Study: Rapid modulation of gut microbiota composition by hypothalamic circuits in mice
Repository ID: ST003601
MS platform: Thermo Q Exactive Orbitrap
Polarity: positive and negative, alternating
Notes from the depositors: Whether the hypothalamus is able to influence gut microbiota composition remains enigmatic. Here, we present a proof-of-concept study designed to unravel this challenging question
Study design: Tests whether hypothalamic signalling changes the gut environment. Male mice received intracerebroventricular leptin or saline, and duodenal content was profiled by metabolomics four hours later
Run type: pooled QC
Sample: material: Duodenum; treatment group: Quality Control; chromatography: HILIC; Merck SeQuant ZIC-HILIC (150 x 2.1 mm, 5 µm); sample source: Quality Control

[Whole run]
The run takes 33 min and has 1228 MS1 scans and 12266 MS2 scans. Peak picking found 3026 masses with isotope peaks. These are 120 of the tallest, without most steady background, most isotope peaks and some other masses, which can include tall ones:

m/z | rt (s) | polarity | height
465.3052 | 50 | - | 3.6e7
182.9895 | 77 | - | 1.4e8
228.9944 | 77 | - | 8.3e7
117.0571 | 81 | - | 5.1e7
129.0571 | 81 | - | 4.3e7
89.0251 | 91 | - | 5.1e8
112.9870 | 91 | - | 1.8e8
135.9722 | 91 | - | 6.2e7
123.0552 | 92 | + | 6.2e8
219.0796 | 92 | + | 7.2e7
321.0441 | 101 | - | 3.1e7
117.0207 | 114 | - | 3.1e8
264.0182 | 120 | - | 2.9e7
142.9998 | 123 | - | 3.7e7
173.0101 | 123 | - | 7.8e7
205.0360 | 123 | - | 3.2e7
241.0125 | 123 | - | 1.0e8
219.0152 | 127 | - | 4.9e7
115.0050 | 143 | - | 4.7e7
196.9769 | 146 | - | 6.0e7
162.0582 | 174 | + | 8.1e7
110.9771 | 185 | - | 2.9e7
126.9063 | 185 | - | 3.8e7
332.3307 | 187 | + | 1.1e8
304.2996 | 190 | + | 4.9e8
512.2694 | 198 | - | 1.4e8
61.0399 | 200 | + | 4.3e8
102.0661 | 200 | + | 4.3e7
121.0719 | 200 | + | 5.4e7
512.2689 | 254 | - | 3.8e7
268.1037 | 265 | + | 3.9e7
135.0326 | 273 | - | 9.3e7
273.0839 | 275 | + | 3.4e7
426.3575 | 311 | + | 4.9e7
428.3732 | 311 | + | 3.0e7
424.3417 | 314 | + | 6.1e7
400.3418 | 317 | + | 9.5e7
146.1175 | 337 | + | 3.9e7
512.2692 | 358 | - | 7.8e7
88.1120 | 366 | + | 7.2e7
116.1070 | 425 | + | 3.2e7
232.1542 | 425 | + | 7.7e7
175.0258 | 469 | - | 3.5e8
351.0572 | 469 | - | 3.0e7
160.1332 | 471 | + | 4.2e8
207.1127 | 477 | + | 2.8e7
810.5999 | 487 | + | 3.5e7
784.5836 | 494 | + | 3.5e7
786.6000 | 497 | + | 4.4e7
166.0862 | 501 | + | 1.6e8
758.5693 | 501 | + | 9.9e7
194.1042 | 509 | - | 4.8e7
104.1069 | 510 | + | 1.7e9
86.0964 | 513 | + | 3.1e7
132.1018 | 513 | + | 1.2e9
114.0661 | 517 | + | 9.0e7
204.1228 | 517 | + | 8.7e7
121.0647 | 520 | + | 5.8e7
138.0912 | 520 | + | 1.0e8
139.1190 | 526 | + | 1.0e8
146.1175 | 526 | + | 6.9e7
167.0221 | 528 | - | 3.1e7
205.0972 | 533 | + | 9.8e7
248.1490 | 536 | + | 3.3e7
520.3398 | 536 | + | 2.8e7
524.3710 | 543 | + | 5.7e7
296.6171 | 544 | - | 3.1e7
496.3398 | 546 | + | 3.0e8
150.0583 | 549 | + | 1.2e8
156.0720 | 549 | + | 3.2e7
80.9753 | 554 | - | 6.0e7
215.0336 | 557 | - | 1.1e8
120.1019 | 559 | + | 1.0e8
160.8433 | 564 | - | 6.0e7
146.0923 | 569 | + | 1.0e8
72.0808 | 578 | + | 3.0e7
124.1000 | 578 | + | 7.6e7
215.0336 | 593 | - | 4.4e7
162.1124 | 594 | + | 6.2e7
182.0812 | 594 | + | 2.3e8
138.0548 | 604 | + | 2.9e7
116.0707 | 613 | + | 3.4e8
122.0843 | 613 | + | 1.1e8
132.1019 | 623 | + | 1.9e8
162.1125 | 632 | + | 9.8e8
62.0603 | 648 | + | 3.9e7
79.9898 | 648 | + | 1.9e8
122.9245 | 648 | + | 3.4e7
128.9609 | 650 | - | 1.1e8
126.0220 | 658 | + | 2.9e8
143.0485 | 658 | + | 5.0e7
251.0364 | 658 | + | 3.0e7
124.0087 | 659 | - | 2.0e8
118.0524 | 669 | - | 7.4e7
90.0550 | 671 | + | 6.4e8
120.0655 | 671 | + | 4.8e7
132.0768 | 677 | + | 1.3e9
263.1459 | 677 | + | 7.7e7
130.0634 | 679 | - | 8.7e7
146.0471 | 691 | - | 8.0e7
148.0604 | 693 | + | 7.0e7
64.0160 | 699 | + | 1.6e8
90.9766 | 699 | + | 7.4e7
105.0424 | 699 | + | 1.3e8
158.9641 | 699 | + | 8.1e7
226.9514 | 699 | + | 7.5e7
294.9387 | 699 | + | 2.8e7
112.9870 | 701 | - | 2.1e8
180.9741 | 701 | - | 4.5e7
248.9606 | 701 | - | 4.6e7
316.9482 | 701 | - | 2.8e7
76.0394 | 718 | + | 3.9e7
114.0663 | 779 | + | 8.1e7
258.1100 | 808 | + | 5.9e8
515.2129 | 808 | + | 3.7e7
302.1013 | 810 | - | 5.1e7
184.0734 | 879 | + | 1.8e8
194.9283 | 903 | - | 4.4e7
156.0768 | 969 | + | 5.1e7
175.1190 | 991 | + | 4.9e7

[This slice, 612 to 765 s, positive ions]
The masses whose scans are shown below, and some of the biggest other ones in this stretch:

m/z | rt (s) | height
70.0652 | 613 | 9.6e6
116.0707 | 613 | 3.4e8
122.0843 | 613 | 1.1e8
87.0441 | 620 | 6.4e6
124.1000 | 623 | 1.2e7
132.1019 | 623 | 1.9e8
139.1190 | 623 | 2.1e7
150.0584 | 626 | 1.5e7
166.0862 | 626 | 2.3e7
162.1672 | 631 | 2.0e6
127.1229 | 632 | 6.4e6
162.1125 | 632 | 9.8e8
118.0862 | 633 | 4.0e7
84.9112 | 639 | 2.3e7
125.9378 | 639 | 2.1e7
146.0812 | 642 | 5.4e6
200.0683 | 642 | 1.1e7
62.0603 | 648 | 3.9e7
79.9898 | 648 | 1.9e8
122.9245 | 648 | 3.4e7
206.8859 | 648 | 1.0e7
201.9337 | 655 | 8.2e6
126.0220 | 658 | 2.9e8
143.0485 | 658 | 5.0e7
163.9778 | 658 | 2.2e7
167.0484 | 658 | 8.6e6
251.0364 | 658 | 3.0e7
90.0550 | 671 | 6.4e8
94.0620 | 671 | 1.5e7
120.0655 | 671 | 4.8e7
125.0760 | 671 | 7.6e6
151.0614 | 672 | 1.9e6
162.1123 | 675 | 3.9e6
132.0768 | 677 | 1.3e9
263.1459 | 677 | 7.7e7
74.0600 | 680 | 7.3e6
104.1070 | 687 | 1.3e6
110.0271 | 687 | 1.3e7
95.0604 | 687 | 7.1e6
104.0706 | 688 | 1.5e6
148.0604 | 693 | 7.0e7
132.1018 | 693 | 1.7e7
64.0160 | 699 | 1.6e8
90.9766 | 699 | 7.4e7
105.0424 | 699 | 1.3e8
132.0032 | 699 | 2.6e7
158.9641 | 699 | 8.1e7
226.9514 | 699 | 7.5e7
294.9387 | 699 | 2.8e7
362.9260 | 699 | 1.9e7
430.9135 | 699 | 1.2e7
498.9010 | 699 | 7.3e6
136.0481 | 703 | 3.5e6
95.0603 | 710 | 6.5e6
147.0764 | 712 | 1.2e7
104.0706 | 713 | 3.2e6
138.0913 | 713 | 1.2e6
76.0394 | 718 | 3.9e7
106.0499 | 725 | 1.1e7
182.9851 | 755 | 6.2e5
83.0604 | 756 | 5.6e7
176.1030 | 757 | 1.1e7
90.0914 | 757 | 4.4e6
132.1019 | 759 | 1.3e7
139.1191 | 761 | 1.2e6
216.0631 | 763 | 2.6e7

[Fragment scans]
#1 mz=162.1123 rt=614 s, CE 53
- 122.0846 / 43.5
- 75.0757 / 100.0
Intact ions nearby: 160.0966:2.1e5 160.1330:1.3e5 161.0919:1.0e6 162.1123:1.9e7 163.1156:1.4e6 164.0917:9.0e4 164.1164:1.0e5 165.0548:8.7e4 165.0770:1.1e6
Ion formula C7H16NO3+; adduct and structure open. A better scan would help confirm this. Much of the strong signal is not assigned to this ion.

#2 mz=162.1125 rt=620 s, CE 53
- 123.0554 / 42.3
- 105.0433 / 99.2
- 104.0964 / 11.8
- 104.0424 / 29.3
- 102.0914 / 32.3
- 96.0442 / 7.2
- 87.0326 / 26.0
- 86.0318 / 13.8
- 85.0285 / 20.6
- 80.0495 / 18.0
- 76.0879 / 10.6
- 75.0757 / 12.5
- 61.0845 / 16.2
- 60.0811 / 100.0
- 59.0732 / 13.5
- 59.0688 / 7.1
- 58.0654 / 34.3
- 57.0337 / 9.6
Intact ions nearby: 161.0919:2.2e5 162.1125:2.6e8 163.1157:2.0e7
Ion formula C7H16NO3+; adduct and structure open.

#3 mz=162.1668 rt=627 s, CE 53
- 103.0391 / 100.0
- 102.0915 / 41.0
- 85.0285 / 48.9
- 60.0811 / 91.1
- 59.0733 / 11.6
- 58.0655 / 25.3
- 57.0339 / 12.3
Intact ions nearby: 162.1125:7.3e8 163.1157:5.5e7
Unknown. The spectrum may be mixed.

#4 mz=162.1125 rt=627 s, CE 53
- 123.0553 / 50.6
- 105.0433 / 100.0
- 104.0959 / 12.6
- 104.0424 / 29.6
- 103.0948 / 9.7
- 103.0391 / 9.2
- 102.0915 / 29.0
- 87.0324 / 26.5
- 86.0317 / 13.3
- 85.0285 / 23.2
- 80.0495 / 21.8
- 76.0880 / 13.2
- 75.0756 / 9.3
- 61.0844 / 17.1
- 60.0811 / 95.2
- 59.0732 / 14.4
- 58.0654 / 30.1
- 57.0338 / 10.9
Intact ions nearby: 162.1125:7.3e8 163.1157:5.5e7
Ion formula C7H16NO3+; adduct and structure open. (p = 1.00). Likely class: Organonitrogen compounds.
Fragment ions:
  57.0338: C3H5O+ (C4H11NO2 lost)
  58.0654: C3H8N+ (C4H8O3 lost)
  60.0811: C3H10N+ (C4H6O3 lost)
  80.0495: C5H6N+
  85.0285: C4H5O2+
  102.0915: C5H12NO+ (C2H4O2 lost)
  103.0391: C4H7O3+ (C3H9N lost)

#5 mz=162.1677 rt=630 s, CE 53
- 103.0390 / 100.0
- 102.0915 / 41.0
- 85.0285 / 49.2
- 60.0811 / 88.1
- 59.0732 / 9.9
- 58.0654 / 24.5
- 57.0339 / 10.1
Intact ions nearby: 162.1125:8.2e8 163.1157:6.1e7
Unknown. The spectrum may be mixed.

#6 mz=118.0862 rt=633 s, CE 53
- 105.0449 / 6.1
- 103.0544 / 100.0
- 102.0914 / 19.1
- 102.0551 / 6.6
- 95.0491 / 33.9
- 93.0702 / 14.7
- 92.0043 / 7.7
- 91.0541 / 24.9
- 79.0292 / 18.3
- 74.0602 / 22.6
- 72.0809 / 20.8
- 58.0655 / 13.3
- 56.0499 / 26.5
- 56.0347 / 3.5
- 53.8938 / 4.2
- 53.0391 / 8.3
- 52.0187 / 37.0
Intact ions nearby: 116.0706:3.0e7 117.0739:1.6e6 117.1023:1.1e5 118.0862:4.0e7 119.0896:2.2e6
Ion formula C5H12NO2+; adduct and structure open. Much of the strong signal is not assigned to this ion.

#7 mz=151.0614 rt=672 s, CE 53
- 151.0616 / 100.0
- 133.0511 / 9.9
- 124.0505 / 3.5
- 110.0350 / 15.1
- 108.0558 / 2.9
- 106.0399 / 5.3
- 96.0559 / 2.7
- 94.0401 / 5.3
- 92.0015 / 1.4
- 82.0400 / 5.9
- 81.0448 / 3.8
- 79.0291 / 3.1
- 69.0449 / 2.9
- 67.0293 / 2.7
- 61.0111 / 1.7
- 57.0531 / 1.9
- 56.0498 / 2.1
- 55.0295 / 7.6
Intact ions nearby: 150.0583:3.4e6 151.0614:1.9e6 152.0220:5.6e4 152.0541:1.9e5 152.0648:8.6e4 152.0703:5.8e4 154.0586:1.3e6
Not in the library, but it fragments like Hypoxanthine (O=c1[nH]cnc2[nH]cnc12) offset by +14.0157 = +CH2. Formula C6H6N4O, [M+H]+. The formula is firmer than the structure.
Fragment ions:
  55.0295: C2H3N2+ (C4H4N2O lost)
  67.0293: C3H3N2+ (C3H4N2O lost)
  69.0449: C3H5N2+ (C3H2N2O lost)
  79.0291: C4H3N2+ (C2H4N2O lost)
  81.0448: C4H5N2+ (C2H2N2O lost)
  82.0400: C3H4N3+ (C3H3NO lost)
  94.0401: C4H4N3+ (C2H3NO lost)
  96.0559: C4H6N3+ (C2HNO lost)
  106.0399: C5H4N3+ (CH3NO lost)
  108.0558: C5H6N3+ (HNCO lost)
  110.0350: C4H4N3O+ (C2H3N lost)
  124.0505: C5H6N3O+ (HCN lost)
  133.0511: C6H5N4+ (H2O lost)
  151.0616: C6H7N4O+ precursor

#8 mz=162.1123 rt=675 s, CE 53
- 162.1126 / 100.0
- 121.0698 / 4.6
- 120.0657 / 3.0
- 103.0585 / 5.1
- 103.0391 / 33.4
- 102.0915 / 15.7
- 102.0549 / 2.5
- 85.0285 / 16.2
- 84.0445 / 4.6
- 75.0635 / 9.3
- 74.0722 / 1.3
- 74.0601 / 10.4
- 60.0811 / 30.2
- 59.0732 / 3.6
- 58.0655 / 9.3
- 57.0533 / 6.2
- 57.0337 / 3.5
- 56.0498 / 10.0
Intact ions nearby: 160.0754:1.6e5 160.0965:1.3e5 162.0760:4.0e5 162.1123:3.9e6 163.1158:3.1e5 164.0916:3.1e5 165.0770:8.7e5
Ion formula C7H16NO3+; adduct and structure open. (p = 1.00).
Fragment ions:
  56.0498: C3H6N+ (C4H10O3 lost)
  57.0337: C3H5O+ (C4H11NO2 lost)
  58.0655: C3H8N+ (C4H8O3 lost)
  60.0811: C3H10N+ (C4H6O3 lost)
  74.0601: C3H8NO+ (C4H8O2 lost)
  84.0445: C4H6NO+
  85.0285: C4H5O2+
  102.0549: C4H8NO2+ (C3H8O lost)
  102.0915: C5H12NO+ (C2H4O2 lost)
  103.0391: C4H7O3+ (C3H9N lost)
  120.0657: C4H10NO3+ (C3H6 lost)
  162.1126: C7H16NO3+ precursor

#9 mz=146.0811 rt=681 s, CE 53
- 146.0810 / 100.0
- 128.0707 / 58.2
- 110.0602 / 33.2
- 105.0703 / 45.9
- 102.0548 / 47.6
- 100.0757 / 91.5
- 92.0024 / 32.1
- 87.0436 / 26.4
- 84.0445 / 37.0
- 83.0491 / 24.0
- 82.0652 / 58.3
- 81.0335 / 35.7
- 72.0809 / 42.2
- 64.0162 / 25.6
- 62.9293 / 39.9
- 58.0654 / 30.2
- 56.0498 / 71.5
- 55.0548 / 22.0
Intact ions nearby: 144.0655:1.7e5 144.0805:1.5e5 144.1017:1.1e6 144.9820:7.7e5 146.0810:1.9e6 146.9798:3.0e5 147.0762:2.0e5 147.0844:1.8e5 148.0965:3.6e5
Ion formula C6H12NO3+; adduct and structure open. (p = 1.00).
Fragment ions:
  55.0548: C4H7+ (C2H5NO3 lost)
  56.0498: C3H6N+ (C3H6O3 lost)
  58.0654: C3H8N+ (C3H4O3 lost)
  72.0809: C4H10N+ (C2H2O3 lost)
  81.0335: C5H5O+
  82.0652: C5H8N+ (CH2O2 + H2O lost)
  83.0491: C5H7O+ (CH5NO2 lost)
  84.0445: C4H6NO+ (C2H6O2 lost)
  87.0436: C4H7O2+ (C2H5NO lost)
  100.0757: C5H10NO+ (CH2O2 lost)
  102.0548: C4H8NO2+ (C2H4O lost)
  110.0602: C6H8NO+ (2 H2O lost)
  128.0707: C6H10NO2+ (H2O lost)
  146.0810: C6H12NO3+ precursor

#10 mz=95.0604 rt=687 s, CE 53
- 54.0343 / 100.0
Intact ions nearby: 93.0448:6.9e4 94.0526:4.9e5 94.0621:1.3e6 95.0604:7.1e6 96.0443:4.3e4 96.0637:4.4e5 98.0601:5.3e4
Ion formula C5H7N2+; adduct and structure open. (p = 1.00).
Fragment ions:
  54.0343: C3H4N+ (C2H3N lost)

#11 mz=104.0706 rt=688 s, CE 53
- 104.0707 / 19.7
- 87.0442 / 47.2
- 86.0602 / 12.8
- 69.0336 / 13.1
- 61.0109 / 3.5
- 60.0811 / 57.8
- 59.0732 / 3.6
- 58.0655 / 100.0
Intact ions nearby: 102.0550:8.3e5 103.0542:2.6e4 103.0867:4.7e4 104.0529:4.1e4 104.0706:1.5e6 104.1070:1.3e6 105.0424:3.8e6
Ion C4H10NO2+, likely [M+H]+ of C4H9NO2; structure open. (p = 0.88).
Fragment ions:
  58.0655: C3H8N+ (CH2O2 lost)
  60.0811: C3H10N+ (CO2 lost)
  69.0336: C4H5O+ (H2O + NH3 lost)
  86.0602: C4H8NO+ (H2O lost)
  87.0442: C4H7O2+ (NH3 lost)
  104.0707: C4H10NO2+ precursor

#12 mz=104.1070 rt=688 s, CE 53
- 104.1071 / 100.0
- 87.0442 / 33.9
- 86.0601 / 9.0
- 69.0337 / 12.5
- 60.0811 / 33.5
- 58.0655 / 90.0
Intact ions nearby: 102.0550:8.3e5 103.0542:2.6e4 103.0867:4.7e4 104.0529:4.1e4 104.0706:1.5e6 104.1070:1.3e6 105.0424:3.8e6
Choline, C[N+](C)(C)CCO; C5H14NO, [M]+. No standard was run. (p = 0.95). Likely class: Organonitrogen compounds.
Chance of each structure for C5H14NO [M]+:
  Choline, C[N+](C)(C)CCO 95%
  not listed 5%
Fragment ions:
  58.0655: C3H8N+ dimethyliminium
  60.0811: C3H10N+ protonated trimethylamine
  104.1071: C5H14NO+ precursor

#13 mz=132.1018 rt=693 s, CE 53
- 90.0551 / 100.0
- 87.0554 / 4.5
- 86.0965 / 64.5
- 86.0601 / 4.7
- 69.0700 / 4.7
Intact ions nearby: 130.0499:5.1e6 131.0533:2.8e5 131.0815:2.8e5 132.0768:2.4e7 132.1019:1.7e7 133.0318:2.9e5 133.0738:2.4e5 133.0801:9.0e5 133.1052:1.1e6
Ion C6H14NO2+, likely [M+H]+ of C6H13NO2; structure open. (p = 0.97). Likely class: Carboxylic acids and derivatives.
Chance of each structure for C6H13NO2 [M+H]+:
  2-(propan-2-ylamino)propanoic acid, CC(C)NC(C)C(=O)O 5%
  Leucine, CC(C)CC(N)C(=O)O 5%
  not listed 90%
Fragment ions:
  69.0700: C5H9+ (CH5NO2 lost)
  86.0601: C4H8NO+ (C2H6O lost)
  86.0965: C5H12N+ (CH2O2 lost)
  90.0551: C3H8NO2+ (C3H6 lost)

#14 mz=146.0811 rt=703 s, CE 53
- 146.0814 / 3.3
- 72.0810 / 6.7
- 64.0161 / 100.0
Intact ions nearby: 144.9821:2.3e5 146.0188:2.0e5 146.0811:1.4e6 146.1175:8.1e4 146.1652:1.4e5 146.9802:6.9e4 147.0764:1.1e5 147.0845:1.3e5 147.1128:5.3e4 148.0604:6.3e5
Ion formula C6H12NO3+; adduct and structure open. (p = 0.99).
Fragment ions:
  72.0810: C4H10N+ (C2H2O3 lost)
  146.0814: C6H12NO3+ precursor

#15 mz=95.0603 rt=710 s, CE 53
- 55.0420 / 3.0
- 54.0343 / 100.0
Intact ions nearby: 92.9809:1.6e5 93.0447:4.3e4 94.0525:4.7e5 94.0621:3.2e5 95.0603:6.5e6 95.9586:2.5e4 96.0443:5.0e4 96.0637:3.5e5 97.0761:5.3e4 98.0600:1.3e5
Ion formula C5H7N2+; adduct and structure open. (p = 1.00).
Fragment ions:
  54.0343: C3H4N+ (C2H3N lost)

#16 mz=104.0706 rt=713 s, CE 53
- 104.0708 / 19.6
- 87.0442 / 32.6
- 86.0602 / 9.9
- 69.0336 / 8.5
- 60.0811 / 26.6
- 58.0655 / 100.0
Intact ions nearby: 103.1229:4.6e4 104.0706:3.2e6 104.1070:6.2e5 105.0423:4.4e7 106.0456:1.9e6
Ion C4H10NO2+, likely [M+H]+ of C4H9NO2; structure open. (p = 0.88).
Fragment ions:
  58.0655: C3H8N+ (CH2O2 lost)
  60.0811: C3H10N+ (CO2 lost)
  69.0336: C4H5O+ (H2O + NH3 lost)
  86.0602: C4H8NO+ (H2O lost)
  87.0442: C4H7O2+ (NH3 lost)
  104.0708: C4H10NO2+ precursor

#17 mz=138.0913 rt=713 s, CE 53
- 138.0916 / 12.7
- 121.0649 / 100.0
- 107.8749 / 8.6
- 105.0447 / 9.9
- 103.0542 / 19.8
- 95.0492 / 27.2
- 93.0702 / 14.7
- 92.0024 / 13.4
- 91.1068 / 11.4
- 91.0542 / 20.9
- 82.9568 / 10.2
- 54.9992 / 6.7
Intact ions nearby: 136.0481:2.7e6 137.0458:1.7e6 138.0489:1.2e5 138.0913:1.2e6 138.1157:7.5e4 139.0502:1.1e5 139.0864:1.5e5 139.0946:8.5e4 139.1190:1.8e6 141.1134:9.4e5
Ion formula C8H12NO+; adduct and structure open. (p = 1.00).
Fragment ions:
  91.0542: C7H7+ (CH5NO lost)
  93.0702: C7H9+ (CH3NO lost)
  95.0492: C6H7O+ (C2H5N lost)
  103.0542: C8H7+ (H2O + NH3 lost)
  121.0649: C8H9O+ (NH3 lost)
  138.0916: C8H12NO+ precursor

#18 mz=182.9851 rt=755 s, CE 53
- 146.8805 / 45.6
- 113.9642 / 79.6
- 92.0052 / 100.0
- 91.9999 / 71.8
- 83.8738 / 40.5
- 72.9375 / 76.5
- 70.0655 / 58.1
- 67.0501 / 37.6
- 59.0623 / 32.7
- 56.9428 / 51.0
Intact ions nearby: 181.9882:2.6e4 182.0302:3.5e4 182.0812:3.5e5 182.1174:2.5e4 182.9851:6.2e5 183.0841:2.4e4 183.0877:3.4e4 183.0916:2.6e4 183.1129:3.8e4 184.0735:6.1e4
Reads as inorganic or metal-containing ion. A better scan would help confirm this. (p = 0.78)

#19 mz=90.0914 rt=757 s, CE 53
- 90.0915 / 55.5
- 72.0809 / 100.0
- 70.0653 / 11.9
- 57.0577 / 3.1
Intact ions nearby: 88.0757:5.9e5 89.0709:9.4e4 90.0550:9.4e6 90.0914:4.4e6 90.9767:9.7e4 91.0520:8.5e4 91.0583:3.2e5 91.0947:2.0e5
Likely Dimethylethanolamine, CN(C)CCO (C4H11NO, [M+H]+). (p = 0.77) Likely class: Organonitrogen compounds. The spectrum may be mixed.
Chance of each structure for C4H11NO [M+H]+:
  Dimethylethanolamine, CN(C)CCO 77%
  not listed 23%
Fragment ions:
  72.0809: C4H10N+ (H2O lost)
  90.0915: C4H12NO+ precursor

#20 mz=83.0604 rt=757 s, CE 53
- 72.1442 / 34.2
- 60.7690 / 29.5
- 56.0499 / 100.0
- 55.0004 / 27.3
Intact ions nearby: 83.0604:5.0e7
Ion formula C4H7N2+; adduct and structure open. A better scan would help confirm this. (p = 0.98).
Chance of each structure for C4H6N2 [M+H]+:
  Fomepizole, Cc1cn[nH]c1 13%
  not listed 87%
Fragment ions:
  56.0499: C3H6N+ (HCN lost)

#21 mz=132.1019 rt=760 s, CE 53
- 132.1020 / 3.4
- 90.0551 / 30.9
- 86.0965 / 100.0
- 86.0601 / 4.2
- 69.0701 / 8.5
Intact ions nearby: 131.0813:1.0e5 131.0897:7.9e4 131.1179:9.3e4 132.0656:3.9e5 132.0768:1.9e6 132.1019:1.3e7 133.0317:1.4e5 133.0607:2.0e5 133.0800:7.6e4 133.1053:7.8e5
Tentatively Leucine, CC(C)CC(N)C(=O)O or a related isomer (C6H13NO2, [M+H]+). (p = 0.55). Likely class: Carboxylic acids and derivatives.
Fragment ions:
  69.0701: C5H9+ (CH5NO2 lost)
  86.0601: C4H8NO+ (C2H6O lost)
  86.0965: C5H12N+ (CH2O2 lost)
  90.0551: C3H8NO2+ (C3H6 lost)
  132.1020: C6H14NO2+ precursor

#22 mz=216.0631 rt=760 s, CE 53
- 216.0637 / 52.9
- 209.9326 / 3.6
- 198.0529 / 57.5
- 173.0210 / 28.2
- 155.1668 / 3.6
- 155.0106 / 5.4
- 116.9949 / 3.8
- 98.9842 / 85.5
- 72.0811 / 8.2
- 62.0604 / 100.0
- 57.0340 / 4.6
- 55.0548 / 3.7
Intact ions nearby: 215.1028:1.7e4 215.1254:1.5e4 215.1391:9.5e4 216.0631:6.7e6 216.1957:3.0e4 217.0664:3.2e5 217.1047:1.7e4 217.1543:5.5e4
Likely glycerol-3-phosphoethanolamine, NCCOP(=O)(O)OCC(O)CO (C5H14NO6P, [M+H]+). (p = 0.86). Likely class: Glycerophospholipids.
Chance of each structure for C5H14NO6P [M+H]+:
  glycerol-3-phosphoethanolamine, NCCOP(=O)(O)OCC(O)CO 86%
  not listed 14%
Fragment ions:
  57.0340: C3H5O+
  62.0604: C2H8NO+ (C3H7O5P lost)
  72.0811: C4H10N+ (CH5O6P lost)
  98.9842: H4O4P+ (C5H11NO2 lost)
  155.0106: C3H8O5P+ (C2H7NO lost)
  173.0210: C3H10O6P+ (C2H5N lost)
  198.0529: C5H13NO5P+ (H2O lost)
  216.0637: C5H15NO6P+ precursor

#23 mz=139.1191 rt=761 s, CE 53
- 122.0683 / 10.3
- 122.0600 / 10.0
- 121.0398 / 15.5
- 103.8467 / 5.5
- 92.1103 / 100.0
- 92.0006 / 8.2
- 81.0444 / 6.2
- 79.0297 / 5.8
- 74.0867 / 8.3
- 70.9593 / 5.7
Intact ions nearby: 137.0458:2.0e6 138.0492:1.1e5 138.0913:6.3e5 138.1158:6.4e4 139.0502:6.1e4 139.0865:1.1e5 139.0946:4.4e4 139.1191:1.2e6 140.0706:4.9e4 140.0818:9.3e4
Not annotated.

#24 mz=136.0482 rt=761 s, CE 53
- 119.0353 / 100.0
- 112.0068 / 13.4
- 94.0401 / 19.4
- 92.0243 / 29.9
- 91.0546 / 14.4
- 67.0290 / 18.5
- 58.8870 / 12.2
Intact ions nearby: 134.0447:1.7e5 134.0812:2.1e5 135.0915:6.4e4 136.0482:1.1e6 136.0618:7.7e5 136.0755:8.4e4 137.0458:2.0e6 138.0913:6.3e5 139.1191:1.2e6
Small ions: 94.0401 C4H4N3+, 92.0243 C4H2N3+, 67.0290 C3H3N2+.

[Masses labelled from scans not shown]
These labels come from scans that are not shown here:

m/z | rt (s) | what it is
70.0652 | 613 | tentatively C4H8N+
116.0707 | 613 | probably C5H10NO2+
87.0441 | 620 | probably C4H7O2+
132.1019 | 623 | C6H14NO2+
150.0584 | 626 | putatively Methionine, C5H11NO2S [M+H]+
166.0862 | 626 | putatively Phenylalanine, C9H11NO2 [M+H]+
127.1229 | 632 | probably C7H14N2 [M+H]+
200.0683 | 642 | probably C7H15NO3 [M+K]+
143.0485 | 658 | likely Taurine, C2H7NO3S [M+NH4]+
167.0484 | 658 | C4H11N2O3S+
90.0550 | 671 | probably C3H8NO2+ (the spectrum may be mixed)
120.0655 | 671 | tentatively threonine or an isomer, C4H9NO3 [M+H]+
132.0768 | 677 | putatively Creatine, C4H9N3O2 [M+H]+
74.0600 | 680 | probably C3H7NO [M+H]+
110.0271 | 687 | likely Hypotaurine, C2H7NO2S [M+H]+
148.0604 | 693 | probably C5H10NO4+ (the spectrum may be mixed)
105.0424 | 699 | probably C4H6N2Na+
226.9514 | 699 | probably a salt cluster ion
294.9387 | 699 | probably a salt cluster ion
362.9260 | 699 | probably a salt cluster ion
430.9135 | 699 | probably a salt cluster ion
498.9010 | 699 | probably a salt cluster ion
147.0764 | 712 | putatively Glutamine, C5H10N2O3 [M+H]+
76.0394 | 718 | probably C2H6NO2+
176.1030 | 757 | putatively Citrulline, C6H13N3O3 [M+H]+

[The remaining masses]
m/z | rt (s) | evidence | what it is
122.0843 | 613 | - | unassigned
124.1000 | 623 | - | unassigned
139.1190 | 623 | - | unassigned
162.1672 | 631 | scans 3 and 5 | unassigned
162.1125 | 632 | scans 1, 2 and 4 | probably C7H16NO3+ (the spectrum may be mixed)
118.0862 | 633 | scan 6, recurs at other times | probably C5H12NO2+ (the spectrum may be mixed) (perhaps background, or a peak's tail)
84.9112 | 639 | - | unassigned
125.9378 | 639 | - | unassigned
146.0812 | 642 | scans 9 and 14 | C6H12NO3+
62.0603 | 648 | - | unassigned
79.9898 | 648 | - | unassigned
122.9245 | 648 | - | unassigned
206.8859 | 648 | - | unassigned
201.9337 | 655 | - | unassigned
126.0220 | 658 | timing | probably [M+H]+ of the molecule that gives 143.0485 (likely Taurine)
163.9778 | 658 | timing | probably [M+K]+ of the molecule that gives 143.0485 (likely Taurine)
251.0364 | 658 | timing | probably [2M+H]+ of the molecule that gives 143.0485 (likely Taurine)
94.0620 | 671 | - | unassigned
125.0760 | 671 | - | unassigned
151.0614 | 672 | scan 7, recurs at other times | probably C6H6N4O [M+H]+ (perhaps background, or a peak's tail)
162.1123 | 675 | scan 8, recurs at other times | C7H16NO3+ (perhaps background, or a peak's tail)
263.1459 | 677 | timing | probably [2M+H]+ of the molecule that gives 132.0768 (putatively Creatine)
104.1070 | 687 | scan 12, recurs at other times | Choline, C5H14NO [M]+ (perhaps background, or a peak's tail)
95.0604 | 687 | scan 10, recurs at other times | C5H7N2+ (perhaps background, or a peak's tail)
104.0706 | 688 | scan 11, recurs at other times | probably C4H9NO2 [M+H]+ (perhaps background, or a peak's tail)
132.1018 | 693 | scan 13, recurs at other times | probably C6H13NO2 [M+H]+ (perhaps background, or a peak's tail)
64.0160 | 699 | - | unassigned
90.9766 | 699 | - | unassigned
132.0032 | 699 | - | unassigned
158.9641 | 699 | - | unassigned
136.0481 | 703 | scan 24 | unassigned
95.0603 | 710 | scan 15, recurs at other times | C5H7N2+ (perhaps background, or a peak's tail)
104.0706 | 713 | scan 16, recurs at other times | probably C4H9NO2 [M+H]+ (perhaps background, or a peak's tail)
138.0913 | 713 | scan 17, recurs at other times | C8H12NO+ (perhaps background, or a peak's tail)
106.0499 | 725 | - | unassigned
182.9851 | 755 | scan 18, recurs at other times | probably an inorganic or metal-containing ion (perhaps background, or a peak's tail)
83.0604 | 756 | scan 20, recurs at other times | probably C4H7N2+ (perhaps background, or a peak's tail)
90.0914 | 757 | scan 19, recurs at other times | likely Dimethylethanolamine, C4H11NO [M+H]+ (the spectrum may be mixed) (perhaps background, or a peak's tail)
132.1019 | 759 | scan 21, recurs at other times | tentatively Leucine or an isomer, C6H13NO2 [M+H]+ (perhaps background, or a peak's tail)
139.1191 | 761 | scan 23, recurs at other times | unassigned (perhaps background, or a peak's tail)
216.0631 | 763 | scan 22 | likely glycerol-3-phosphoethanolamine, C5H14NO6P [M+H]+

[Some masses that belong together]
- At 658 s, 4 masses probably come from one molecule, likely Taurine (C2H7NO3S): 143.0485 [M+NH4]+, 126.0220 [M+H]+, 163.9778 [M+K]+ and 251.0364 [2M+H]+.
- At 677 s, 2 masses probably come from one molecule, putatively Creatine (C4H9N3O2): 132.0768 [M+H]+ and 263.1459 [2M+H]+.